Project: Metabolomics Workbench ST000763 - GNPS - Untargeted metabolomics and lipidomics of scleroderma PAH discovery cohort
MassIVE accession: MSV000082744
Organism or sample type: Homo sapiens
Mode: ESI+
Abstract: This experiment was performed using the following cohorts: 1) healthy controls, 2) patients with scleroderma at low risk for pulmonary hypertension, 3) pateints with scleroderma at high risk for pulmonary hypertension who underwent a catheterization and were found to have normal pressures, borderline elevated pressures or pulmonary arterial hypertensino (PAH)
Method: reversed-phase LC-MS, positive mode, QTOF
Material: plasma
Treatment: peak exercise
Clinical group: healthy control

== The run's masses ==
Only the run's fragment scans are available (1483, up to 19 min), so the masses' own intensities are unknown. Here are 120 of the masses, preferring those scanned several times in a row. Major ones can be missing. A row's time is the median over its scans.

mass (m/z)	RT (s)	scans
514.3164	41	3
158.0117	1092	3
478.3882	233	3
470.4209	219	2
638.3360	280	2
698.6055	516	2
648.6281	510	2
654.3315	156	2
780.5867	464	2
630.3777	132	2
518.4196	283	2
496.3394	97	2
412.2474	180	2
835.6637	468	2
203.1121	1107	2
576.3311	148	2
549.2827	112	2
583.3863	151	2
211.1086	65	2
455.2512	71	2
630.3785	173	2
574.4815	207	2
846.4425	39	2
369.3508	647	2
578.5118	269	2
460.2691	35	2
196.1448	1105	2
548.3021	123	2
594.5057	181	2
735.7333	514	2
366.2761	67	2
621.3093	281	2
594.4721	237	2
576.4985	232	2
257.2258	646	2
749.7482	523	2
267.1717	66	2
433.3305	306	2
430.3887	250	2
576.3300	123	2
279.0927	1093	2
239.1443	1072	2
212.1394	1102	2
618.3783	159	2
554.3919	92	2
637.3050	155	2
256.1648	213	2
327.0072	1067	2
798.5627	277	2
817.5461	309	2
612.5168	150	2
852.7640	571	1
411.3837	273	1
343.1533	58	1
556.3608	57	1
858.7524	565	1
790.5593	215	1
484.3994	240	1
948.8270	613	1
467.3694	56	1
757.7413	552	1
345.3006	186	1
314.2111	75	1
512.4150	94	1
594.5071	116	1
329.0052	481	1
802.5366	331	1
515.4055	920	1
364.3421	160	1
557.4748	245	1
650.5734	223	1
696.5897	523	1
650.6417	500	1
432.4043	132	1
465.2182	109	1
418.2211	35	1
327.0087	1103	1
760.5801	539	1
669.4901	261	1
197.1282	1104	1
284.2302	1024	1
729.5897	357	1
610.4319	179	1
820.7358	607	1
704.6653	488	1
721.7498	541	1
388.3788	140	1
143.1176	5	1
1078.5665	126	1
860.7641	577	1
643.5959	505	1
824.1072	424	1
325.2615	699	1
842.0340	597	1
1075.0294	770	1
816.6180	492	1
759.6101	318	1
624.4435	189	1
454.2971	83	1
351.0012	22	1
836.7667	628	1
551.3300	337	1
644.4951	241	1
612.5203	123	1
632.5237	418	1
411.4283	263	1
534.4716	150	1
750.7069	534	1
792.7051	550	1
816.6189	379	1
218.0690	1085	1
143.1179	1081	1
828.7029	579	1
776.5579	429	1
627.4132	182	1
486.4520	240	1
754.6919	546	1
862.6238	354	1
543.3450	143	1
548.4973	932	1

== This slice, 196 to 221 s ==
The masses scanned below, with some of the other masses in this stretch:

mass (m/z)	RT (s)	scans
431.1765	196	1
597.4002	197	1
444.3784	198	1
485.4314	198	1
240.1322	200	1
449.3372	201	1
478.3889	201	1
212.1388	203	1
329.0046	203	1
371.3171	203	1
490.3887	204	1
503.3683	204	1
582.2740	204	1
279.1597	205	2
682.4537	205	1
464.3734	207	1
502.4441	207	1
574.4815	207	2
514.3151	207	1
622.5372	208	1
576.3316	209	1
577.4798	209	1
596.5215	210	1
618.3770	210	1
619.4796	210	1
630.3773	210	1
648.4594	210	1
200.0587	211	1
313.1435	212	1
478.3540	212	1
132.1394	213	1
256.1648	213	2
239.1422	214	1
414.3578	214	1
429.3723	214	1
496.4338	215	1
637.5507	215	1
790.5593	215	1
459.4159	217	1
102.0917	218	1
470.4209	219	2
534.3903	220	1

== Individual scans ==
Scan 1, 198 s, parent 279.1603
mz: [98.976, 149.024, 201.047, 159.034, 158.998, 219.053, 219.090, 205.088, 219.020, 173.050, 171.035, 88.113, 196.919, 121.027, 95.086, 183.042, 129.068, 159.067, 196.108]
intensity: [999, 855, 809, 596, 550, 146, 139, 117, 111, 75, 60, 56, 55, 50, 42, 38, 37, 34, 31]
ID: Probably not a sample metabolite as such: calcium adduct ion, CaC10H27N2O4+.

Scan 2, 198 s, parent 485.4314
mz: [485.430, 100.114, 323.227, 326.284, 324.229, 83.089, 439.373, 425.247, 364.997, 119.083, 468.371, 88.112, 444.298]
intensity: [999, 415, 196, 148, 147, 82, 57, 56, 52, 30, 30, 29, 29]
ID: Ion formula probably C28H57N2O4+. A better scan would help confirm this.

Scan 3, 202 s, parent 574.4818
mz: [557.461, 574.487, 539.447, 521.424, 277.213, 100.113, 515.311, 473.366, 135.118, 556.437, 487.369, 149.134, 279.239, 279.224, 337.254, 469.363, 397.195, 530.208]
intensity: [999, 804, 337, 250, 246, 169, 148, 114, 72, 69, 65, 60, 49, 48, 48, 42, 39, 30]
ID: The ion is C36H64NO4+. A better scan would help confirm this.

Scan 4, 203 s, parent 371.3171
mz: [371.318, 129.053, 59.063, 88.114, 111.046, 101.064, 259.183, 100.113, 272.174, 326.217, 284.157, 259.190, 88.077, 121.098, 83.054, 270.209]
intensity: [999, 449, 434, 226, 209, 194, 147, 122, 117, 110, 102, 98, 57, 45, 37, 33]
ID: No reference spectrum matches. Formula: undetermined. Small ions: 100.113 C6H14N+, 88.077 C4H10NO+.

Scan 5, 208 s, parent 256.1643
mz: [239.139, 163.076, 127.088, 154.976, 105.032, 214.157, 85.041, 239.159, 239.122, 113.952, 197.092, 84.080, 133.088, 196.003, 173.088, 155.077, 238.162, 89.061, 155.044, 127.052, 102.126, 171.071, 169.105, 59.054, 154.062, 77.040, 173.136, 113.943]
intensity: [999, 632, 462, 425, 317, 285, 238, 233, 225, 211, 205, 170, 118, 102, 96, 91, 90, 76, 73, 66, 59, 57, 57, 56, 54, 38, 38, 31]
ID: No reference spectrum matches. Ranked ion formulas (unconfirmed): C12H22N3O3+, score 0.95. The first would be C12H21N3O3 as [M+H]+. Under C12H22N3O3+: assigned ions: 239.139 C12H19N2O3+, 197.092 C9H13N2O3+, 163.076 C10H11O2+, 154.062 C6H8N3O2+, 127.088 C6H11N2O+, 84.080 C5H10N+. Precursor loses NH3 to 239.139, C3H9N to 197.092.

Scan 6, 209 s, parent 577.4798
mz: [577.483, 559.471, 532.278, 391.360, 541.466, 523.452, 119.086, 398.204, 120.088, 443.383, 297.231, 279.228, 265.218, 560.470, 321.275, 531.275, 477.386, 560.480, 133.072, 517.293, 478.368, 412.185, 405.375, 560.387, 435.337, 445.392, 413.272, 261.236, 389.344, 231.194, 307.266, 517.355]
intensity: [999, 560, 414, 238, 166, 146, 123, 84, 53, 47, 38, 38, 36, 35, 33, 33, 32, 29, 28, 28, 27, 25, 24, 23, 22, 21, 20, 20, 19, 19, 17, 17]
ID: Ion formula probably C36H65O5+. A better scan would help confirm this.

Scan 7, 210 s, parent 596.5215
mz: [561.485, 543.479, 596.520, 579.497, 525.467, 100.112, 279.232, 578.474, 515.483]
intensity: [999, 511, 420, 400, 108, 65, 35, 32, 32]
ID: Ion formula probably C36H70NO5+.
Annotated peaks: 525.467 C36H61O2+; 543.479 C36H63O3+ loss of 2 H2O + NH3; 579.497 C36H67O5+ loss of NH3; 596.520 precursor

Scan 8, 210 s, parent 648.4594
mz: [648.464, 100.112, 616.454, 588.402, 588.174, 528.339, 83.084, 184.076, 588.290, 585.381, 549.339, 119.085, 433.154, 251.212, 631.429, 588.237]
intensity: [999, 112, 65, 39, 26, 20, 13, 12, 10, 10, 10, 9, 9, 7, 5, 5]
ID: Ion formula probably C34H67NO8P+.
Annotated peaks: 100.112 C6H14N+; 184.076 C12H10NO+; 588.402 C31H59NO7P+ loss of C3H8O; 648.464 precursor

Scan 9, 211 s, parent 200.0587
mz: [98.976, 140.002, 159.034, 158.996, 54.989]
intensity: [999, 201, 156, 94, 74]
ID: Probably not a sample metabolite as such: calcium adduct ion, CaC7H14NO3+.

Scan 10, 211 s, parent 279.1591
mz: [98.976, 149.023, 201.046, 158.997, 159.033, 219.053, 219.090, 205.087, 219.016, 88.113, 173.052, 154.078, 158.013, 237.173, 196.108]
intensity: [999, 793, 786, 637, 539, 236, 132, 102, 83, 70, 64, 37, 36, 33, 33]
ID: Probably not a sample metabolite as such: calcium adduct ion, CaC10H27N2O4+.

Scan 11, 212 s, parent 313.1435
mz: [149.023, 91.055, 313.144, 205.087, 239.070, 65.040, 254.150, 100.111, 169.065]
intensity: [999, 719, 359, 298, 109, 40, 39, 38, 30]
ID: Likely Benzyl butyl phthalate, CCCCOC(=O)c1ccccc1C(=O)OCc1ccccc1 or a close isomer (C19H20O4, [M+H]+). Likely class: Benzene and substituted derivatives.
Annotated peaks: 91.055 C7H7+; 149.023 C8H5O3+ loss of C11H16O; 205.087 C12H13O3+ loss of C7H8O; 239.070 C15H11O3+ loss of C4H10O; 313.144 precursor
Ranked candidates for C19H20O4 [M+H]+: Benzyl butyl phthalate, CCCCOC(=O)c1ccccc1C(=O)OCc1ccccc1: 45%; something else: 55%

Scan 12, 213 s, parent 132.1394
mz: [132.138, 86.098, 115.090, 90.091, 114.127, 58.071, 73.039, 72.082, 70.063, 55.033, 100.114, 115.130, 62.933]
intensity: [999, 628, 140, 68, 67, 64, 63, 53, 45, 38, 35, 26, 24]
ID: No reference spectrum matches. Formula: undetermined. Precursor loses C2H6O to 86.098. Small ions: 90.091 C4H12NO+, 72.082 C4H10N+.

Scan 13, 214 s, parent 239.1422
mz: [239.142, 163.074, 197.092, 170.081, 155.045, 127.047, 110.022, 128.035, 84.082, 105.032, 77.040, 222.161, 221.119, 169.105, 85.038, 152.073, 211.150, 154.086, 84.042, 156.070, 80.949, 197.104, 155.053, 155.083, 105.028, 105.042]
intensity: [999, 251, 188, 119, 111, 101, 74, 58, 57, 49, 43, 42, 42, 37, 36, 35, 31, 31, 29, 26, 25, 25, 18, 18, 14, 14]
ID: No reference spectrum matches. Formula: undetermined.

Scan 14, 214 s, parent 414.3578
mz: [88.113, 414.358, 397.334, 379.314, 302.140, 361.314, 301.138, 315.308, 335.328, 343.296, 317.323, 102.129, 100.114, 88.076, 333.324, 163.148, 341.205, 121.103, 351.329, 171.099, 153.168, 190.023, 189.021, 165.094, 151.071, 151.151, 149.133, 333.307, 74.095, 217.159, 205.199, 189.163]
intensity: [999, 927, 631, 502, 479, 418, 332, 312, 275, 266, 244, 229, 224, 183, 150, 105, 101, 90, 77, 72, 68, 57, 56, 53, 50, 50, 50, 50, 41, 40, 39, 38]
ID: The ion is C24H48NO4+. A better scan would help confirm this.

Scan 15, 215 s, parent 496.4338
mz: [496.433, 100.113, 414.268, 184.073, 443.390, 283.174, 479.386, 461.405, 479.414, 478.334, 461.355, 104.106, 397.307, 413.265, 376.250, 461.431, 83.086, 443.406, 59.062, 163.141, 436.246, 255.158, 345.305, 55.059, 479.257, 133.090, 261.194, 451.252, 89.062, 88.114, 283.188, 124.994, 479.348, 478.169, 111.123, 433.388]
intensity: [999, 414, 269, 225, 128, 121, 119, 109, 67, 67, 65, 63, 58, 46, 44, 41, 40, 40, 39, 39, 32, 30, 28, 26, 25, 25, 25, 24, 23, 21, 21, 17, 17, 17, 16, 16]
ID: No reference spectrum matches. Formula: undetermined. Small ions: 104.106 C5H14NO+, 100.113 C6H14N+, 83.086 C6H11+. Commonly read as 104.106 (choline), though other structures fit.

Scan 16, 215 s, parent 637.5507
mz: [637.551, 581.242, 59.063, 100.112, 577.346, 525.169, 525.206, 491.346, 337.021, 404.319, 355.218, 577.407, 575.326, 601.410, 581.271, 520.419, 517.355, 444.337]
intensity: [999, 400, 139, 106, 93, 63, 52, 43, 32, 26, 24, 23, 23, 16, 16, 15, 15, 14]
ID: Ion formula probably C38H73N2O5+. This ion alone may not settle the call.

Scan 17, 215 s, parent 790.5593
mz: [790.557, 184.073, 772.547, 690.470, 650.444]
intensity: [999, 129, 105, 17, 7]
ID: Ion formula probably C42H81NO10P+. Likely class: Glycerophospholipids.
Annotated peaks: 184.073 C5H15NO4P+; 690.470 C36H69NO9P+ loss of C6H12O; 772.547 C42H79NO9P+ loss of H2O; 790.557 precursor

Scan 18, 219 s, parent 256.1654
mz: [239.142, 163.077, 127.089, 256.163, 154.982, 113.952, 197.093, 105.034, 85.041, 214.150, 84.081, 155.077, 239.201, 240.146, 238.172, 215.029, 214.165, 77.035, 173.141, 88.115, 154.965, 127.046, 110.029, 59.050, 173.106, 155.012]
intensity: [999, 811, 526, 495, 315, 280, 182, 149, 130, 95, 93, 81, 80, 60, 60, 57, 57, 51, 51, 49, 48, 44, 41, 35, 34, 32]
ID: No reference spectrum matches. Formula: undetermined. Precursor loses C3H9N to 197.093. Small ions: 84.081 C5H10N+.

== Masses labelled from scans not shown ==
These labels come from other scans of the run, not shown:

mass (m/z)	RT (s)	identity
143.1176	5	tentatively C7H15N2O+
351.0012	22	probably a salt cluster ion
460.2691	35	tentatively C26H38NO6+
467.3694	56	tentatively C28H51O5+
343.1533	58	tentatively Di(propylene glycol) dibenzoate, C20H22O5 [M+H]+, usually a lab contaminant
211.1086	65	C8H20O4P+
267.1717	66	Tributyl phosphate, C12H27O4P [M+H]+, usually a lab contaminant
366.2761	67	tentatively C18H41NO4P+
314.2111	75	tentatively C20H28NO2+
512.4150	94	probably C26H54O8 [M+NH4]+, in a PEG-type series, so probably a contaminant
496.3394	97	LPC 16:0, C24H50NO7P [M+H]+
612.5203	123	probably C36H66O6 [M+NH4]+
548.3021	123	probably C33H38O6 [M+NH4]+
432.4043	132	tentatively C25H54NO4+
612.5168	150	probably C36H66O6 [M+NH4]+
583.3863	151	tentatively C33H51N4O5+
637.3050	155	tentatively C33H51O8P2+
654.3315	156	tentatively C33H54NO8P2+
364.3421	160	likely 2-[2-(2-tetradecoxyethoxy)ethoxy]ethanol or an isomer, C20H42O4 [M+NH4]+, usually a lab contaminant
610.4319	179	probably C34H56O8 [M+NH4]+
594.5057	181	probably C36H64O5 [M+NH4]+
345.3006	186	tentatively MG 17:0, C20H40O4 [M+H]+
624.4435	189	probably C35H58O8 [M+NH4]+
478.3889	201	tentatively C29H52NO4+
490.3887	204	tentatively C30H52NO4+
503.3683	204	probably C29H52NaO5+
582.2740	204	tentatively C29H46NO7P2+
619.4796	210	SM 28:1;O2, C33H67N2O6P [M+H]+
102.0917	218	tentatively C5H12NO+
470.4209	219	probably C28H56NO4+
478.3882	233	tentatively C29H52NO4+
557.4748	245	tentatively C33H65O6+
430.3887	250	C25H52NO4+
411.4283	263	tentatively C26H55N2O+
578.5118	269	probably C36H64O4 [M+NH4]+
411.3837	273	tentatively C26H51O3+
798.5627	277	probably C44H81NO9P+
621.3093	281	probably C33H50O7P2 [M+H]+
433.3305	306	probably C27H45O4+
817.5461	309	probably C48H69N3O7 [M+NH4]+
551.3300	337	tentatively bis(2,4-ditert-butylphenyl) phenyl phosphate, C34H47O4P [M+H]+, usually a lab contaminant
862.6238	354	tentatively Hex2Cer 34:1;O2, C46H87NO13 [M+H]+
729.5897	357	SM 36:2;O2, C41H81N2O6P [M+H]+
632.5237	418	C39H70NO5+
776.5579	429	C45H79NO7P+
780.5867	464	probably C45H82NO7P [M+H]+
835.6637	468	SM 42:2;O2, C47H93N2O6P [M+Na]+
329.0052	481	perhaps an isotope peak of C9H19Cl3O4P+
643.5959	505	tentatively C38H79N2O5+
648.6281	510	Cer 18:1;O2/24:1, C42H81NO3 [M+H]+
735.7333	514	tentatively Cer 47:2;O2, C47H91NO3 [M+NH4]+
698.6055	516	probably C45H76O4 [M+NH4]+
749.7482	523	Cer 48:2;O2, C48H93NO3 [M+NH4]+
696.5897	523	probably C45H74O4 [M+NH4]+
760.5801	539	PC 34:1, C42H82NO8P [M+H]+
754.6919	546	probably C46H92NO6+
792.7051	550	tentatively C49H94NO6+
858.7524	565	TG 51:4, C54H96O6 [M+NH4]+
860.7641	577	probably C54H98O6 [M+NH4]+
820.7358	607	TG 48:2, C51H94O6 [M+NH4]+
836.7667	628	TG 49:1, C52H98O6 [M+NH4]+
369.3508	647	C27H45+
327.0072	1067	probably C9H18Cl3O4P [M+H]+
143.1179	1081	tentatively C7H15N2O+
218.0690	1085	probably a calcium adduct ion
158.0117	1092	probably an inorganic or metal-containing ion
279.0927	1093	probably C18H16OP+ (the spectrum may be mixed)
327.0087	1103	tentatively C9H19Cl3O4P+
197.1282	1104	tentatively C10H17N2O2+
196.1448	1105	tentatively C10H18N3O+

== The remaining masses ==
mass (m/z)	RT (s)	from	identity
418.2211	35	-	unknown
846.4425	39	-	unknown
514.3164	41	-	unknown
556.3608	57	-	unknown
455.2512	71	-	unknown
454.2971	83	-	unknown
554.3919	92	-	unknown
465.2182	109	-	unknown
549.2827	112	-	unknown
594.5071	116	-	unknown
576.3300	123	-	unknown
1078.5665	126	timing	probably [2M+NH4]+ of the molecule that gives 548.3021 (C33H38O6)
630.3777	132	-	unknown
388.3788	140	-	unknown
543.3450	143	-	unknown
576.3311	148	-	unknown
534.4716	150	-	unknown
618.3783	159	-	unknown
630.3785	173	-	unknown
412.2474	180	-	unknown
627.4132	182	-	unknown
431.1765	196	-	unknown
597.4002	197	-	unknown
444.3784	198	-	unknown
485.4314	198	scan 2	tentatively C28H57N2O4+
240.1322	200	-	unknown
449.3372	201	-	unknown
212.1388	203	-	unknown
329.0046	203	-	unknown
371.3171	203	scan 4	unknown
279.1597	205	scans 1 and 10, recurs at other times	probably a calcium adduct ion (perhaps background, or a peak's tail)
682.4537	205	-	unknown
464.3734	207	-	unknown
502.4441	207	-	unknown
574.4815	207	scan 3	probably C36H64NO4+
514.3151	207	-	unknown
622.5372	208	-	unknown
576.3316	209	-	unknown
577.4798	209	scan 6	tentatively C36H65O5+
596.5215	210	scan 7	tentatively C36H70NO5+
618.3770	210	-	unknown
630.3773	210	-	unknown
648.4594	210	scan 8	tentatively C34H67NO8P+
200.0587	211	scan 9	probably a calcium adduct ion
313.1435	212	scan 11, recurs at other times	likely Benzyl butyl phthalate or an isomer, C19H20O4 [M+H]+, usually a lab contaminant (perhaps background, or a peak's tail)
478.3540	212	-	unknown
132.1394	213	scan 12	unknown
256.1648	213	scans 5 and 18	unknown
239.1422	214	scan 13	unknown
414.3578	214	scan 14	probably C24H48NO4+
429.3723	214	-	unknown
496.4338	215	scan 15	unknown
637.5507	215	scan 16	tentatively C38H73N2O5+
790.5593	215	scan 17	tentatively C42H81NO10P+
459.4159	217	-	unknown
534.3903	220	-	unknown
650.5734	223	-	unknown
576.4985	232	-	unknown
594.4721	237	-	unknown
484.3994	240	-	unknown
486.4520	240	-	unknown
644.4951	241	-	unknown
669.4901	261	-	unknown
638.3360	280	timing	probably [M+NH4]+ of the molecule that gives 621.3093 (C33H50O7P2)
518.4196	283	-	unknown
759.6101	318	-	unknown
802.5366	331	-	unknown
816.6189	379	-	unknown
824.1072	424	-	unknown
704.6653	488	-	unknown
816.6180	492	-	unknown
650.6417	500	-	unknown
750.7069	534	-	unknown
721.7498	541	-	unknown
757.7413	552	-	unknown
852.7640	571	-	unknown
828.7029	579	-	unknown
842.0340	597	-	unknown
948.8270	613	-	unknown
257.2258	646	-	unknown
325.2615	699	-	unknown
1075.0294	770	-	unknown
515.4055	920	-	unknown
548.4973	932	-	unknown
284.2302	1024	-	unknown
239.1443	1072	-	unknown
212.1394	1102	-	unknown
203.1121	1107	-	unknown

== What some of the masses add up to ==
- At 123 s, 2 masses probably come from one molecule, C33H38O6: 548.3021 [M+NH4]+ and 1078.5665 [2M+NH4]+.
- At 281 s, 2 masses probably come from one molecule, C33H50O7P2: 621.3093 [M+H]+ and 638.3360 [M+NH4]+.